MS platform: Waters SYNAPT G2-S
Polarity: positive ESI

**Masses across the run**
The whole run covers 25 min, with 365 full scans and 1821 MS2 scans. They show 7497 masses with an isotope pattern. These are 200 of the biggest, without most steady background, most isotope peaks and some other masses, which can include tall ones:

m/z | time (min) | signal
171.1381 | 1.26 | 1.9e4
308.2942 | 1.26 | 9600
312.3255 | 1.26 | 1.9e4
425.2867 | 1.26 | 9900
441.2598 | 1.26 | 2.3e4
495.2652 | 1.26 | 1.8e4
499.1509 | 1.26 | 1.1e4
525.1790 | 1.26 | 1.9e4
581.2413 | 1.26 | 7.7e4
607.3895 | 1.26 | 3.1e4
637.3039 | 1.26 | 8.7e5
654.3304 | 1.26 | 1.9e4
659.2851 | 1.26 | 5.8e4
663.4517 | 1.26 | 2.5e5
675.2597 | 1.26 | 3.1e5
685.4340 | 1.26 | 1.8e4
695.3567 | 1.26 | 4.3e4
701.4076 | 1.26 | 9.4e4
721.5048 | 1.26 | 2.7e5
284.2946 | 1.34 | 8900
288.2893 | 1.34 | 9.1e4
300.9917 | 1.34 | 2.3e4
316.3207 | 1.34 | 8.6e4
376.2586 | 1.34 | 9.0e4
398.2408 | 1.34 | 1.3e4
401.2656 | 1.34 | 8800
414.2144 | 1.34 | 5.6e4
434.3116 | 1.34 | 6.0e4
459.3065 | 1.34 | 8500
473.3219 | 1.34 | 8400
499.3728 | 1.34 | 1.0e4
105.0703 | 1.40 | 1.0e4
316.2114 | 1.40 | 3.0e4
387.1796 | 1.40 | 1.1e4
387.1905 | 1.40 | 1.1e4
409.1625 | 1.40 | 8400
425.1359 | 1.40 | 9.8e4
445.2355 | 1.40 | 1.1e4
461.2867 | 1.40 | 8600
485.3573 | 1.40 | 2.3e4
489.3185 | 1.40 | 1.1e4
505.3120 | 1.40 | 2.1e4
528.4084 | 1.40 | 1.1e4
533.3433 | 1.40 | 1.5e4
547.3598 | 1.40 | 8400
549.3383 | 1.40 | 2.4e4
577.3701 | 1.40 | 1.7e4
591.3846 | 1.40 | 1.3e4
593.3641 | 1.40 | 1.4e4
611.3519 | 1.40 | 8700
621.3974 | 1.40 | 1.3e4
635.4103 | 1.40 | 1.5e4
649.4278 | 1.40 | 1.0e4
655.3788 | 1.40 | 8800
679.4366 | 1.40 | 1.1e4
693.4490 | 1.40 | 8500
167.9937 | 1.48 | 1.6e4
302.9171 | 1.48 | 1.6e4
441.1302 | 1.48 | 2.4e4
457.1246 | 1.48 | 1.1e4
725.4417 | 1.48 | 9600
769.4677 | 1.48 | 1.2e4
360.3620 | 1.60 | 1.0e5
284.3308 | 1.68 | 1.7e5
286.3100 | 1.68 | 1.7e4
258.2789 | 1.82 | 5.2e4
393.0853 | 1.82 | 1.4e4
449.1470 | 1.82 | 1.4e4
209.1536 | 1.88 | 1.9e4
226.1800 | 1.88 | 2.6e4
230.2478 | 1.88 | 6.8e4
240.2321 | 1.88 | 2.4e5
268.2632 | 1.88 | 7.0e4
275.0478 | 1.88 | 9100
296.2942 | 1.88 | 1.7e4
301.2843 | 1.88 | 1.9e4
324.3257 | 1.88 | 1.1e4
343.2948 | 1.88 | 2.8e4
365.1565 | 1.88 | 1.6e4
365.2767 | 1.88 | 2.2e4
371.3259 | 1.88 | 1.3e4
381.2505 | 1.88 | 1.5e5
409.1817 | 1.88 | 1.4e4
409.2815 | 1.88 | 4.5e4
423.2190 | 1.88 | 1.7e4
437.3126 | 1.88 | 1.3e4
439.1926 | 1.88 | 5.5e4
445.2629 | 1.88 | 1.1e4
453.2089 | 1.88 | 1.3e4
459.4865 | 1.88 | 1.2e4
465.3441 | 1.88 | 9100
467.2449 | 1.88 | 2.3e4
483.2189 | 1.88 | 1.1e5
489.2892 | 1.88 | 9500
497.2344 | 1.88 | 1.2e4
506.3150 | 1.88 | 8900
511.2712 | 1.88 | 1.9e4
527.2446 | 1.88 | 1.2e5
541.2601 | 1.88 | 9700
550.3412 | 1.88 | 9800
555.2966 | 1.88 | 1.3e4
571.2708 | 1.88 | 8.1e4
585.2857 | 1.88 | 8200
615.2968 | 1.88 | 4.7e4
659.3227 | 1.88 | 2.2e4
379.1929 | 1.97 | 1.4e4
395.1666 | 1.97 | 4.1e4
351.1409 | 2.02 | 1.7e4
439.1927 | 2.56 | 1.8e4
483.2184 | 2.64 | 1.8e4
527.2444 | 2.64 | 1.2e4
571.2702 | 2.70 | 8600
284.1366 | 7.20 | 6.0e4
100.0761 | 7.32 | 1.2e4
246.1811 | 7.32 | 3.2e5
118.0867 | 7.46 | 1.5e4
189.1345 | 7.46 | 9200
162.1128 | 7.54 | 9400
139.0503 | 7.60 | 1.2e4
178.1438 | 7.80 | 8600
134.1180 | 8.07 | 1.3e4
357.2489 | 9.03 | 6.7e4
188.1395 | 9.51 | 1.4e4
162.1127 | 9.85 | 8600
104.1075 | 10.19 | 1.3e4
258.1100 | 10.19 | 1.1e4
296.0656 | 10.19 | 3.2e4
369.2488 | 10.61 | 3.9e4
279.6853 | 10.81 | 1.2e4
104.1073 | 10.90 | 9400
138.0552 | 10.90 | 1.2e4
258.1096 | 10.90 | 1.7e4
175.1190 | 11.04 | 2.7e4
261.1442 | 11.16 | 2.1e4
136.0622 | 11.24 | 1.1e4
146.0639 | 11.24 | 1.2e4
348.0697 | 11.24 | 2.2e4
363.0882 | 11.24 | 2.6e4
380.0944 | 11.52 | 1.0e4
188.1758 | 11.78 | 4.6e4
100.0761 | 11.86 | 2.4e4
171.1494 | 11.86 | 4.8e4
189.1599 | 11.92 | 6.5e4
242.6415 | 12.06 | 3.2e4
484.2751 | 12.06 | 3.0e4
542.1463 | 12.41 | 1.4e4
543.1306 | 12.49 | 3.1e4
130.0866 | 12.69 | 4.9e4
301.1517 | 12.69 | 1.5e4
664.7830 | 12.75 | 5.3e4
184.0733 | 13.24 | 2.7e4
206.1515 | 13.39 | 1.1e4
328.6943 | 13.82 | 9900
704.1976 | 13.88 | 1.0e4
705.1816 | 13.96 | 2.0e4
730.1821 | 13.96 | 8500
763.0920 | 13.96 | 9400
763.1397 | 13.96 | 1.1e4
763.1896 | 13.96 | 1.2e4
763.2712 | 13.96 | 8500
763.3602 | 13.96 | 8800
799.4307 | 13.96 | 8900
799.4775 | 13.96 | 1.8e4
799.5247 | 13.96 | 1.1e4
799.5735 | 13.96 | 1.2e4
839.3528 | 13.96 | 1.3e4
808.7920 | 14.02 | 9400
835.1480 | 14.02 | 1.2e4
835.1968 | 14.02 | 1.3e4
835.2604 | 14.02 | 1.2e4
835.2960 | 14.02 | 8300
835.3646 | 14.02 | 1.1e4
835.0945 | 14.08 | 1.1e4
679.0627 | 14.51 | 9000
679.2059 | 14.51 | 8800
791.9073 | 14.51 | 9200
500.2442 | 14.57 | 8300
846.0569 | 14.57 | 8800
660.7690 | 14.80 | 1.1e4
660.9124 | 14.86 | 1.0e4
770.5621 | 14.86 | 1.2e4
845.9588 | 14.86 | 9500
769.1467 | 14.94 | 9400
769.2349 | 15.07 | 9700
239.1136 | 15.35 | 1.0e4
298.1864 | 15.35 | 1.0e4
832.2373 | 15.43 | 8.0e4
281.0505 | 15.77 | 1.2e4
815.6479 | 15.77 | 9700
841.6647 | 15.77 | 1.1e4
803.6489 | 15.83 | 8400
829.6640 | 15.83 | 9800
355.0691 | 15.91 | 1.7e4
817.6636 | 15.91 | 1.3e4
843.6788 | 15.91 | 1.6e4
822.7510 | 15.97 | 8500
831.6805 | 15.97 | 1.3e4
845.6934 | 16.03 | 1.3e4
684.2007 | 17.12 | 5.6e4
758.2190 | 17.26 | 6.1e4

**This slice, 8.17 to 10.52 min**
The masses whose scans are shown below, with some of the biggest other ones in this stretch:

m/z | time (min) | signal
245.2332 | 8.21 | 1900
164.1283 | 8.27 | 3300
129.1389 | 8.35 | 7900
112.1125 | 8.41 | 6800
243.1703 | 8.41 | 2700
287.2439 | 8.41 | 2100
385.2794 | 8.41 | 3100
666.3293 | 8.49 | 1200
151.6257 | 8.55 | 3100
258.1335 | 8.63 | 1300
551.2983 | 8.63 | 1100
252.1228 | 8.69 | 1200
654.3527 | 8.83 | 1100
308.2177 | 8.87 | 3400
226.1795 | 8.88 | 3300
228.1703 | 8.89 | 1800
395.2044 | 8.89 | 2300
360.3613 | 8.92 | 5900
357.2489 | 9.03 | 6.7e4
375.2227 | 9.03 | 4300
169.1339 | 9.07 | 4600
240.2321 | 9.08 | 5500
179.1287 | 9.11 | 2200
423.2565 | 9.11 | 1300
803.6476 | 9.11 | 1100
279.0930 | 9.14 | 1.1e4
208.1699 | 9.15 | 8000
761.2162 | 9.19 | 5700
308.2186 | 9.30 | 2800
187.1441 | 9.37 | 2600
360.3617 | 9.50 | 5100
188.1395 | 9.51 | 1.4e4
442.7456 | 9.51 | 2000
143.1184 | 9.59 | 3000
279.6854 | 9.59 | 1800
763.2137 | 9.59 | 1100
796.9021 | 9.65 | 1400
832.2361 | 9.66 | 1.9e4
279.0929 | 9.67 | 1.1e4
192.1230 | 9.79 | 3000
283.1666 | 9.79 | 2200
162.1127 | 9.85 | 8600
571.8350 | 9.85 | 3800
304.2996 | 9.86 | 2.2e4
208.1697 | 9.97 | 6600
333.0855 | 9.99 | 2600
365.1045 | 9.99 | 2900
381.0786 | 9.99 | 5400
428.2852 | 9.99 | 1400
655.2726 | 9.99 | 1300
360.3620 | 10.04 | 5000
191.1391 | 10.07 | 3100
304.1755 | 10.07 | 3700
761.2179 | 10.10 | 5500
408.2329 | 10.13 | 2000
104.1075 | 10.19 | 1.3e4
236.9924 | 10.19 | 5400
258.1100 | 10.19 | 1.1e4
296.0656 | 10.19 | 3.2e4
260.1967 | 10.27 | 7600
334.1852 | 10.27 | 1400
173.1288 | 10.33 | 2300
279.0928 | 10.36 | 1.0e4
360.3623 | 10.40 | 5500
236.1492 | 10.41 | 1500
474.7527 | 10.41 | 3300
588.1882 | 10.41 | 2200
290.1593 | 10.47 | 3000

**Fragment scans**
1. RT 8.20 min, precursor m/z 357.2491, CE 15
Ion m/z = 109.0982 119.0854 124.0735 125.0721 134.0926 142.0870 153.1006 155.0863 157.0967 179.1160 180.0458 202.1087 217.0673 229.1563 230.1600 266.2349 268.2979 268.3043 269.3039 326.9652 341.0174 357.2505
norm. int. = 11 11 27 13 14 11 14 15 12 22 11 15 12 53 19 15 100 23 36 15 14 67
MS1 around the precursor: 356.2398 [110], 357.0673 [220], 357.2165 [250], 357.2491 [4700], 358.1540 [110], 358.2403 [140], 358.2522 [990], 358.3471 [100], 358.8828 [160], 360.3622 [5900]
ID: Small ions: 119.0854 C9H11+.

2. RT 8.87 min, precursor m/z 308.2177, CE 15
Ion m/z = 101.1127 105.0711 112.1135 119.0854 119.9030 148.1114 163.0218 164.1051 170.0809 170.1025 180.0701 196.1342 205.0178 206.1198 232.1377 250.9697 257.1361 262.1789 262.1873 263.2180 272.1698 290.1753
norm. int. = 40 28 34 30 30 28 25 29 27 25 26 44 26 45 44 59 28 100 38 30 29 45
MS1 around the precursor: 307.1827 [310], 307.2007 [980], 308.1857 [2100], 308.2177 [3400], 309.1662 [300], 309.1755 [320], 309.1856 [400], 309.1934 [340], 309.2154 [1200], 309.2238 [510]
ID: No confident match or formula. The spectrum may be mixed.

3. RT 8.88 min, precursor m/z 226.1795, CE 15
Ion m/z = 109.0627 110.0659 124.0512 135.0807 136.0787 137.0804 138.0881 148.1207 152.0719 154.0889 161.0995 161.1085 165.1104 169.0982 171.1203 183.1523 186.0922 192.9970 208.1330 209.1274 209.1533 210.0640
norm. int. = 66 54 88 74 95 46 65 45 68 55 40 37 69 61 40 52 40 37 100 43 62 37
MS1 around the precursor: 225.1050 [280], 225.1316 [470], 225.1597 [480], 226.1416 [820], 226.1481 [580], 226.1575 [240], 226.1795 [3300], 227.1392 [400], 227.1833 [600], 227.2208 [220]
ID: Composition C13H24NO2+; not identified further. This scan alone may not settle the call. Much of the strong signal is not assigned to this ion. The spectrum may be mixed.

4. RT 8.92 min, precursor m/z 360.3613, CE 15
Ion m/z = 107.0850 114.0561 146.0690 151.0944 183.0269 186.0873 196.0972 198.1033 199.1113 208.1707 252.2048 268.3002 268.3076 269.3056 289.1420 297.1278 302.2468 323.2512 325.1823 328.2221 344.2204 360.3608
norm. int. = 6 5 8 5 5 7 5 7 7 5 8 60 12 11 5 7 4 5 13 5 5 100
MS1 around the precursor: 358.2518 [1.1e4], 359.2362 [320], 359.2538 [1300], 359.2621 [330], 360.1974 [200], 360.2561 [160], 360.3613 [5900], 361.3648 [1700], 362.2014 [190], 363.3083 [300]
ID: Composition C25H46N+; not identified further. This scan alone may not settle the call.

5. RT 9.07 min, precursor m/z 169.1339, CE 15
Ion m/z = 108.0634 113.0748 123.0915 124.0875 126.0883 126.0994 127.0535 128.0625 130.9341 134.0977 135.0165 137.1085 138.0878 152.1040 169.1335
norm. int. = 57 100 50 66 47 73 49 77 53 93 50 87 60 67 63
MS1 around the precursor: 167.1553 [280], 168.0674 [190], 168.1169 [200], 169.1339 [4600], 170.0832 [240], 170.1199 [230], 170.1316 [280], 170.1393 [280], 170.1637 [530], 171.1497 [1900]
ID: Ion formula probably C9H17N2O+. This scan alone may not settle the call. Much of the strong signal is not assigned to this ion.

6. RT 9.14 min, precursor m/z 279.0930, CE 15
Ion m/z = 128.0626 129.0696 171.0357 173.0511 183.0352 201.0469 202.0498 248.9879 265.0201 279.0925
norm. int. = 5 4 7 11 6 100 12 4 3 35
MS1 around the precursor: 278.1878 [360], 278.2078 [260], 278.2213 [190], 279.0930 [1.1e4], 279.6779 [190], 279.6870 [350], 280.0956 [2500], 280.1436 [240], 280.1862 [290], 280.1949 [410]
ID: [M+H]+ of C18H15OP, probably Triphenylphosphine oxide, O=P(c1ccccc1)(c1ccccc1)c1ccccc1. Likely class: Benzene and substituted derivatives.
Chance of each structure for C18H15OP [M+H]+:
Triphenylphosphine oxide, O=P(c1ccccc1)(c1ccccc1)c1ccccc1 71%
other 29%
Peak formulas, by exact mass:
201.0469 C12H10OP+ (loss of C6H6)
279.0925 C18H16OP+ (precursor)

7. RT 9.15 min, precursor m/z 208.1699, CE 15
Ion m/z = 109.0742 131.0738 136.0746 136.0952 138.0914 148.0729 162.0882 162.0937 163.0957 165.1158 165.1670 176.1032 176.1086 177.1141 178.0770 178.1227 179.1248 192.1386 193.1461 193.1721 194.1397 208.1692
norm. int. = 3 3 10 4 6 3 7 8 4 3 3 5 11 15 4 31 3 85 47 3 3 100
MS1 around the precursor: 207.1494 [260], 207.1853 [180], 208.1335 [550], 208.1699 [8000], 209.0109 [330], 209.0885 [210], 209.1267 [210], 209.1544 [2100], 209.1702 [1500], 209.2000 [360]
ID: Ion formula probably C13H22NO+.
Chance of each structure for C13H21NO [M+H]+:
CC(C)(C)c1ccc(O)c(C(C)(C)C)n1 (in silico) 13%
other 87%
Peak formulas, by exact mass:
138.0914 C8H12NO+ (loss of C5H10)
178.1227 C11H16NO+ (loss of C2H6)
192.1386 C12H18NO+ (loss of CH4)
193.1461 C12H19NO+•
208.1692 C13H22NO+ (precursor)

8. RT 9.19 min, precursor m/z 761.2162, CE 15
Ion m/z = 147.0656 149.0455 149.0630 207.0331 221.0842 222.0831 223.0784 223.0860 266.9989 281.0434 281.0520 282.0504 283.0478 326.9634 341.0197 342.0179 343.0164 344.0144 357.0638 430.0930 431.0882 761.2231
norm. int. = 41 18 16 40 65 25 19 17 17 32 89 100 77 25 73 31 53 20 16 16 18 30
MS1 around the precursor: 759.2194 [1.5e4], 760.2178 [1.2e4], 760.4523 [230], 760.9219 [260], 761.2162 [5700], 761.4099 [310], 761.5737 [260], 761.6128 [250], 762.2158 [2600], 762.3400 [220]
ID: Small ions: 149.0455 C6H5N4O+, 147.0656 C6H11O4+.

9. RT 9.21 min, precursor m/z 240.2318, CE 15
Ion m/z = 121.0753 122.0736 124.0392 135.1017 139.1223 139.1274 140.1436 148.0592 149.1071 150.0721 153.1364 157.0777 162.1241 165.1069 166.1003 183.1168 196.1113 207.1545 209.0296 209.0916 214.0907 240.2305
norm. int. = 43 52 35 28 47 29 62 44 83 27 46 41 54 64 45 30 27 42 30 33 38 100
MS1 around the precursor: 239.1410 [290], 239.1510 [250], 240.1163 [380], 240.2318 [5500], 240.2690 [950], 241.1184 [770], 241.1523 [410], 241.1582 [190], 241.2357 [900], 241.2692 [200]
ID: Small ions: 140.1436 C9H18N+.

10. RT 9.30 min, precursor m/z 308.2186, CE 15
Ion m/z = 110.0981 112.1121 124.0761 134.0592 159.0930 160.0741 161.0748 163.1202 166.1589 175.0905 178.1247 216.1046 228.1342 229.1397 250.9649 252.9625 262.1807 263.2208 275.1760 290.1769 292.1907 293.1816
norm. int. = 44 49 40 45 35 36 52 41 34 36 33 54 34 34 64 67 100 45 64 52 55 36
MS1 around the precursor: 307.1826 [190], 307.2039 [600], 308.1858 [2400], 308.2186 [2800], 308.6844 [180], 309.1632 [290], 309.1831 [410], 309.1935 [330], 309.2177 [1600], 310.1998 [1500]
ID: Small ions: 166.1589 C11H20N+, 112.1121 C7H14N+. The spectrum may be mixed.

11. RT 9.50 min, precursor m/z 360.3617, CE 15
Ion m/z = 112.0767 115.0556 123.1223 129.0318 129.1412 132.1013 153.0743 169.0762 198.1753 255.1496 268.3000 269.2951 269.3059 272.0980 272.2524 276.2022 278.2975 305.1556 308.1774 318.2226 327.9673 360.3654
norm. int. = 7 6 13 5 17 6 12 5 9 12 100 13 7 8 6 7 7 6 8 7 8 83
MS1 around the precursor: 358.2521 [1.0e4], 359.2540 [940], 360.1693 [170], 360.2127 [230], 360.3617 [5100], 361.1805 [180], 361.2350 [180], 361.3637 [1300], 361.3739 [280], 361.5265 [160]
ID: [M]+ of C25H46N; a weak lead is Cetalkonium, CCCCCCCCCCCCCCCC[N+](C)(C)Cc1ccccc1 or something close to it. Likely class: Benzene and substituted derivatives.
Peak formulas, by exact mass:
268.3000 C18H38N+ (loss of C7H8)
360.3654 C25H46N+ (precursor)

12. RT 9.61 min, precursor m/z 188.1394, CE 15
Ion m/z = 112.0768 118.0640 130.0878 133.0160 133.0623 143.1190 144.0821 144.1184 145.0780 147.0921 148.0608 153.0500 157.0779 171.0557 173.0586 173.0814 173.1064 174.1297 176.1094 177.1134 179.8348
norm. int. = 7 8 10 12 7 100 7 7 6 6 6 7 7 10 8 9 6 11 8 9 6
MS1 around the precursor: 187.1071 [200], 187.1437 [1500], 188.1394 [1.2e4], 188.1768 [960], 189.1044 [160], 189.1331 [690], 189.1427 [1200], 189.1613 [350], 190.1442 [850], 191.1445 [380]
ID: Losses from the precursor: CH3NO to 143.1190.

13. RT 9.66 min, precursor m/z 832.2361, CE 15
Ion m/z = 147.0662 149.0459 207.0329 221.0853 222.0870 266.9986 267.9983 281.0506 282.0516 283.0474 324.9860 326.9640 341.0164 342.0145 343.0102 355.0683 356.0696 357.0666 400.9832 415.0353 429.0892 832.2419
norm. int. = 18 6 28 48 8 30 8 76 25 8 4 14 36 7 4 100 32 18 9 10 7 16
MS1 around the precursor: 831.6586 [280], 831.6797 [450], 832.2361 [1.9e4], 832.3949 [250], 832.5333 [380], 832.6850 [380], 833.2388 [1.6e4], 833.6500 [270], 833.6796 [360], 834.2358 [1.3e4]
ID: Small ions: 149.0459 C6H5N4O+, 147.0662 C7H7N4+.

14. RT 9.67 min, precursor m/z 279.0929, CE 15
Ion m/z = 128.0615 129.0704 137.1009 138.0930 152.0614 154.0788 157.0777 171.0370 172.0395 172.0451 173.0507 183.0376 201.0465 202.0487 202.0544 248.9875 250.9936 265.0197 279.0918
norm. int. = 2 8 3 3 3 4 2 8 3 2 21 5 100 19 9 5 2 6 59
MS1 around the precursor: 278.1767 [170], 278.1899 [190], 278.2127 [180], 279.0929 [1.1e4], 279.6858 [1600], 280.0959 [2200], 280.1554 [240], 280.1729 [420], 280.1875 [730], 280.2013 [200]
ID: Losses from the precursor: C6H6 to 201.0465.

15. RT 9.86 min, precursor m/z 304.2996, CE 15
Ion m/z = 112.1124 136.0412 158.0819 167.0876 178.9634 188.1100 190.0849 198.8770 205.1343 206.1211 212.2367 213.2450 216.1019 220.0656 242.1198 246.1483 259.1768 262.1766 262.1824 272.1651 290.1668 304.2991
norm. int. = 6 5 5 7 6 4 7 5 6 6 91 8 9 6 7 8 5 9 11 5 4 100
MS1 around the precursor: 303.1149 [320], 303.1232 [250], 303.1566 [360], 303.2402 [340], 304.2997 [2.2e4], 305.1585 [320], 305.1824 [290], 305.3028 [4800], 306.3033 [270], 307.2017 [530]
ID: [M]+ of C21H38N; a weak lead is Benzododecinium, CCCCCCCCCCCC[N+](C)(C)Cc1ccccc1 or something close to it. Likely class: Benzene and substituted derivatives.
Chance of each structure for C21H38N [M]+:
Benzododecinium, CCCCCCCCCCCC[N+](C)(C)Cc1ccccc1 34%
other 66%
Peak formulas, by exact mass:
112.1124 C7H14N+ (loss of C14H24)
212.2367 C14H30N+ (loss of C7H8)
304.2991 C21H38N+ (precursor)

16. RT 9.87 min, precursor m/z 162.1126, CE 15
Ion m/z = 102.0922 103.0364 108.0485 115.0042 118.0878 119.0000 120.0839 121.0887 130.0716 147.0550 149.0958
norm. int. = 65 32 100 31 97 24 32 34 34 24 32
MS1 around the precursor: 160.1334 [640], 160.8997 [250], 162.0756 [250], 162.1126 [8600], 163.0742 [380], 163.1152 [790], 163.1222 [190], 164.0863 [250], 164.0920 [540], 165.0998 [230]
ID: Composition C7H16NO3+; not identified further. This scan alone may not settle the call. Much of the strong signal is not assigned to this ion.

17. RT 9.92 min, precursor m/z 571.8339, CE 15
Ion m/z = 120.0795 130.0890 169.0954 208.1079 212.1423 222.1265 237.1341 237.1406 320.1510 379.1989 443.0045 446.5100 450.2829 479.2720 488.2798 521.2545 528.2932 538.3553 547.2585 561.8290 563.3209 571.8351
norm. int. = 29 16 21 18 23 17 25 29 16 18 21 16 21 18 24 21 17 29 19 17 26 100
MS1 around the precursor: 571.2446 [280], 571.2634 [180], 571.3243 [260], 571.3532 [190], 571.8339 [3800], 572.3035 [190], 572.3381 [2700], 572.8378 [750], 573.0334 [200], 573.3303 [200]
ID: Reads as multiply charged ion. Another ion of the same compound would help confirm this. The spectrum may be mixed.

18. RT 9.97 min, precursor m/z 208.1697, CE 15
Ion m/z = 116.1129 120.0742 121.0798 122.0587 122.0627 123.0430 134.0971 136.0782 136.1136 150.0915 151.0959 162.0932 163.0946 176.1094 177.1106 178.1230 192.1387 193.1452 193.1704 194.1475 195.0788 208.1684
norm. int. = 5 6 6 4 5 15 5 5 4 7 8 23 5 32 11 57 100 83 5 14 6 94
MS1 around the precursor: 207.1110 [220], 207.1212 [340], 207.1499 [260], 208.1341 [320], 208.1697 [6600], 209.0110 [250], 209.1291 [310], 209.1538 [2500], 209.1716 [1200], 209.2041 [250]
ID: Ion formula probably C13H22NO+. This scan alone may not settle the call.

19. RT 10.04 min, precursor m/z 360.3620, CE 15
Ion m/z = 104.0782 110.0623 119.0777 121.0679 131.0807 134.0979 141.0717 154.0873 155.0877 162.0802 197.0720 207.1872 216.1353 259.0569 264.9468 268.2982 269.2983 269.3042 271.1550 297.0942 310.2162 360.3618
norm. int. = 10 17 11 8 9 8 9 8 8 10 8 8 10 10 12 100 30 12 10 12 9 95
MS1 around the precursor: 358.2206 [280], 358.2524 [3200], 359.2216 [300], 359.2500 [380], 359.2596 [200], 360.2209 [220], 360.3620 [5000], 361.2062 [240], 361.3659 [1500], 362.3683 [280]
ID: Ion formula probably C25H46N+.

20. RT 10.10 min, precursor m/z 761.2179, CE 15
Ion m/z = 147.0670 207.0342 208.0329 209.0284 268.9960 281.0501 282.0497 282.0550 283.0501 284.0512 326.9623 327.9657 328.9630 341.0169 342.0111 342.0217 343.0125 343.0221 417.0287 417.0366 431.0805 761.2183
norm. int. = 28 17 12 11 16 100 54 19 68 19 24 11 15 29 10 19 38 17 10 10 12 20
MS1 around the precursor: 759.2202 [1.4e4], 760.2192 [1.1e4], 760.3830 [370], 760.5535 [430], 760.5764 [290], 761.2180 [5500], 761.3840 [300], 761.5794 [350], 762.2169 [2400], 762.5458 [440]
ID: Reads as siloxane background ion. This scan alone may not settle the call. The spectrum may be mixed.

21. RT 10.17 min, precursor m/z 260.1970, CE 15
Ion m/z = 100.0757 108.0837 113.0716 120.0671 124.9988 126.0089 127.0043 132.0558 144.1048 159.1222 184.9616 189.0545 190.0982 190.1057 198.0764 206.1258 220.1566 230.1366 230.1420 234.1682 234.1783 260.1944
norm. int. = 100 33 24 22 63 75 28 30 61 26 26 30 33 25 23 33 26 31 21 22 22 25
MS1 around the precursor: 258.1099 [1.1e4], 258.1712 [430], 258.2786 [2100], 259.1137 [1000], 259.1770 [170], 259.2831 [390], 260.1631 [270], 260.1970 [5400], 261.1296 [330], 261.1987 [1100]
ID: Small ions: 100.0757 C5H10NO+.

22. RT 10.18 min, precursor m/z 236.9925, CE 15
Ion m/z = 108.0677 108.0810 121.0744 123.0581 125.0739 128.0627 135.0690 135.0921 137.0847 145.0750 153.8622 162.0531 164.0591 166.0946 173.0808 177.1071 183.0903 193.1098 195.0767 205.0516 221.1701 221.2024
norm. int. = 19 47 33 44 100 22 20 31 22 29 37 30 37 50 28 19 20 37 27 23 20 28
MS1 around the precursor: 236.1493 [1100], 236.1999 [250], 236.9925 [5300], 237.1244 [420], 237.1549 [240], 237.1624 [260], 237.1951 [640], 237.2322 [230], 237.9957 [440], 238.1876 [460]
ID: No confident match or formula.

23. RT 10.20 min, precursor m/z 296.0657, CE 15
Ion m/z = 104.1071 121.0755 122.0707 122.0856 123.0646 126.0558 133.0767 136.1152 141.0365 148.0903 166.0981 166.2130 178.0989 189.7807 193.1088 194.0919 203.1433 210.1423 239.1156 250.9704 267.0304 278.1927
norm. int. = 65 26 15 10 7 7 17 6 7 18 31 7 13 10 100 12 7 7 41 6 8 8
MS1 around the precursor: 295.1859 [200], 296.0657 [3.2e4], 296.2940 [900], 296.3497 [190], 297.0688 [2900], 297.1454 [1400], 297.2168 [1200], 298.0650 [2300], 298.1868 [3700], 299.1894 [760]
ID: Ion formula probably C8H20KNO6P+. Another ion of the same compound would help confirm this.

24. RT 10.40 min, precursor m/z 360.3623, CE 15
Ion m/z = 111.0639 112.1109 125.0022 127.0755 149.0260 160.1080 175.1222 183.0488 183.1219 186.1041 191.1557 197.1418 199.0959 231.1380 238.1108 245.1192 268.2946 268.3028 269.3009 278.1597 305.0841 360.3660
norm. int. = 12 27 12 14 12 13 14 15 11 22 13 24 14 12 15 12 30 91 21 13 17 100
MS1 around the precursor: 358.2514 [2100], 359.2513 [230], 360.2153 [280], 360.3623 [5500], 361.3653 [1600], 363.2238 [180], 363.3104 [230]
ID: Ion formula probably C25H46N+. Much of the strong signal is not assigned to this ion.

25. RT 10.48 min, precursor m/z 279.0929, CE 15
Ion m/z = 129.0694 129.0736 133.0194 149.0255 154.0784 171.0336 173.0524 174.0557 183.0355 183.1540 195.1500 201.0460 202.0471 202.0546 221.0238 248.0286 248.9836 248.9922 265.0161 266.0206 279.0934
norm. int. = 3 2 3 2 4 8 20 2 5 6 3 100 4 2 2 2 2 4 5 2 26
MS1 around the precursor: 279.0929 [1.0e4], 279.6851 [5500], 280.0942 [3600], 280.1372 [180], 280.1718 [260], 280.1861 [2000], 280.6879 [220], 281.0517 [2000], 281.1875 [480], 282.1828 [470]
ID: [M+H]+ of C18H15OP, probably Triphenylphosphine oxide, O=P(c1ccccc1)(c1ccccc1)c1ccccc1. Likely class: Benzene and substituted derivatives.
Chance of each structure for C18H15OP [M+H]+:
Triphenylphosphine oxide, O=P(c1ccccc1)(c1ccccc1)c1ccccc1 71%
other 29%
Peak formulas, by exact mass:
201.0460 C12H10OP+ (loss of C6H6)
279.0934 C18H16OP+ (precursor)

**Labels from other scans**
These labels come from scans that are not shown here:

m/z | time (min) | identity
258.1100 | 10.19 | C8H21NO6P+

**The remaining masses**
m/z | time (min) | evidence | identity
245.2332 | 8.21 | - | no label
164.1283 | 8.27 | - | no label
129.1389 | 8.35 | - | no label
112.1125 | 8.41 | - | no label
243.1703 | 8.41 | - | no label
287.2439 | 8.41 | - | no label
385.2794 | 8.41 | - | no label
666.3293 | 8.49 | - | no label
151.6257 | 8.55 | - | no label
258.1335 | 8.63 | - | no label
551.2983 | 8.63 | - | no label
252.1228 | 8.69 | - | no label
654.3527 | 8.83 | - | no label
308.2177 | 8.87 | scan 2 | no label
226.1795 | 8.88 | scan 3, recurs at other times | probably C13H24NO2+ (the spectrum may be mixed) (perhaps background, or a peak's tail)
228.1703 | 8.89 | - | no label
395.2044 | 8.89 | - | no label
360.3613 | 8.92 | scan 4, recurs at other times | probably C25H46N+ (perhaps background, or a peak's tail)
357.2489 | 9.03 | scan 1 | no label
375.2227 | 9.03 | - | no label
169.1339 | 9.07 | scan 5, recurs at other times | tentatively C9H17N2O+ (the spectrum may be mixed) (perhaps background, or a peak's tail)
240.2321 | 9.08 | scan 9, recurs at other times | no label (perhaps background, or a peak's tail)
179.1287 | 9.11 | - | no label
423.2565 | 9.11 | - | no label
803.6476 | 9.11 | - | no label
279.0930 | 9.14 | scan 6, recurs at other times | likely Triphenylphosphine oxide, C18H15OP [M+H]+, usually a lab contaminant (perhaps background, or a peak's tail)
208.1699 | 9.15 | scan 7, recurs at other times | tentatively C13H22NO+ (perhaps background, or a peak's tail)
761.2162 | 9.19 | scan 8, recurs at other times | no label (perhaps background, or a peak's tail)
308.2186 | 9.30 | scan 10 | no label
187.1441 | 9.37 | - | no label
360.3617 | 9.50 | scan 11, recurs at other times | tentatively Cetalkonium or an isomer, C25H46N [M]+, usually a lab contaminant (perhaps background, or a peak's tail)
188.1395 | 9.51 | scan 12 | no label
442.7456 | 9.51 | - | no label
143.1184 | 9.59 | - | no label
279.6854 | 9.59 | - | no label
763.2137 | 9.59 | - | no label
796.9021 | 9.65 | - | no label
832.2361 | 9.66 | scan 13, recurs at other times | no label (perhaps background, or a peak's tail)
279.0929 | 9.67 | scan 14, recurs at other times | no label (perhaps background, or a peak's tail)
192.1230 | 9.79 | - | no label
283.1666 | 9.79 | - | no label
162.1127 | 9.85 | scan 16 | probably C7H16NO3+ (the spectrum may be mixed)
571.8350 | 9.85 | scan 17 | probably a multiply charged ion
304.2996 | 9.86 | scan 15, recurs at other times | tentatively Benzododecinium or an isomer, C21H38N [M]+, usually a lab contaminant (perhaps background, or a peak's tail)
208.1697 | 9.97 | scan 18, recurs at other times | tentatively C13H22NO+ (perhaps background, or a peak's tail)
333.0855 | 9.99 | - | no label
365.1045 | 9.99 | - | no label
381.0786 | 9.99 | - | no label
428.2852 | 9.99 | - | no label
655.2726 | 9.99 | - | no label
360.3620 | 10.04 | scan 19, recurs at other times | tentatively C25H46N+ (perhaps background, or a peak's tail)
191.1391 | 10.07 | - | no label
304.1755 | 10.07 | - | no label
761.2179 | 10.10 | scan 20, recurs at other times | probably a siloxane background ion (perhaps background, or a peak's tail)
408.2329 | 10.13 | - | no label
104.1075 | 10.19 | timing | probably an in-source fragment of the molecule that gives 296.0656 (tentatively C8H20KNO6P+)
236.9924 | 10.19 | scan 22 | no label
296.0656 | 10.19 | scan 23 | tentatively C8H20KNO6P+
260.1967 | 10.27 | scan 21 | no label
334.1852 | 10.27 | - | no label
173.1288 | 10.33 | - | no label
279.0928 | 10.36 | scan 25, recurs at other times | likely Triphenylphosphine oxide, C18H15OP [M+H]+, usually a lab contaminant (perhaps background, or a peak's tail)
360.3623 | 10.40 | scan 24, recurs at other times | tentatively C25H46N+ (the spectrum may be mixed) (perhaps background, or a peak's tail)
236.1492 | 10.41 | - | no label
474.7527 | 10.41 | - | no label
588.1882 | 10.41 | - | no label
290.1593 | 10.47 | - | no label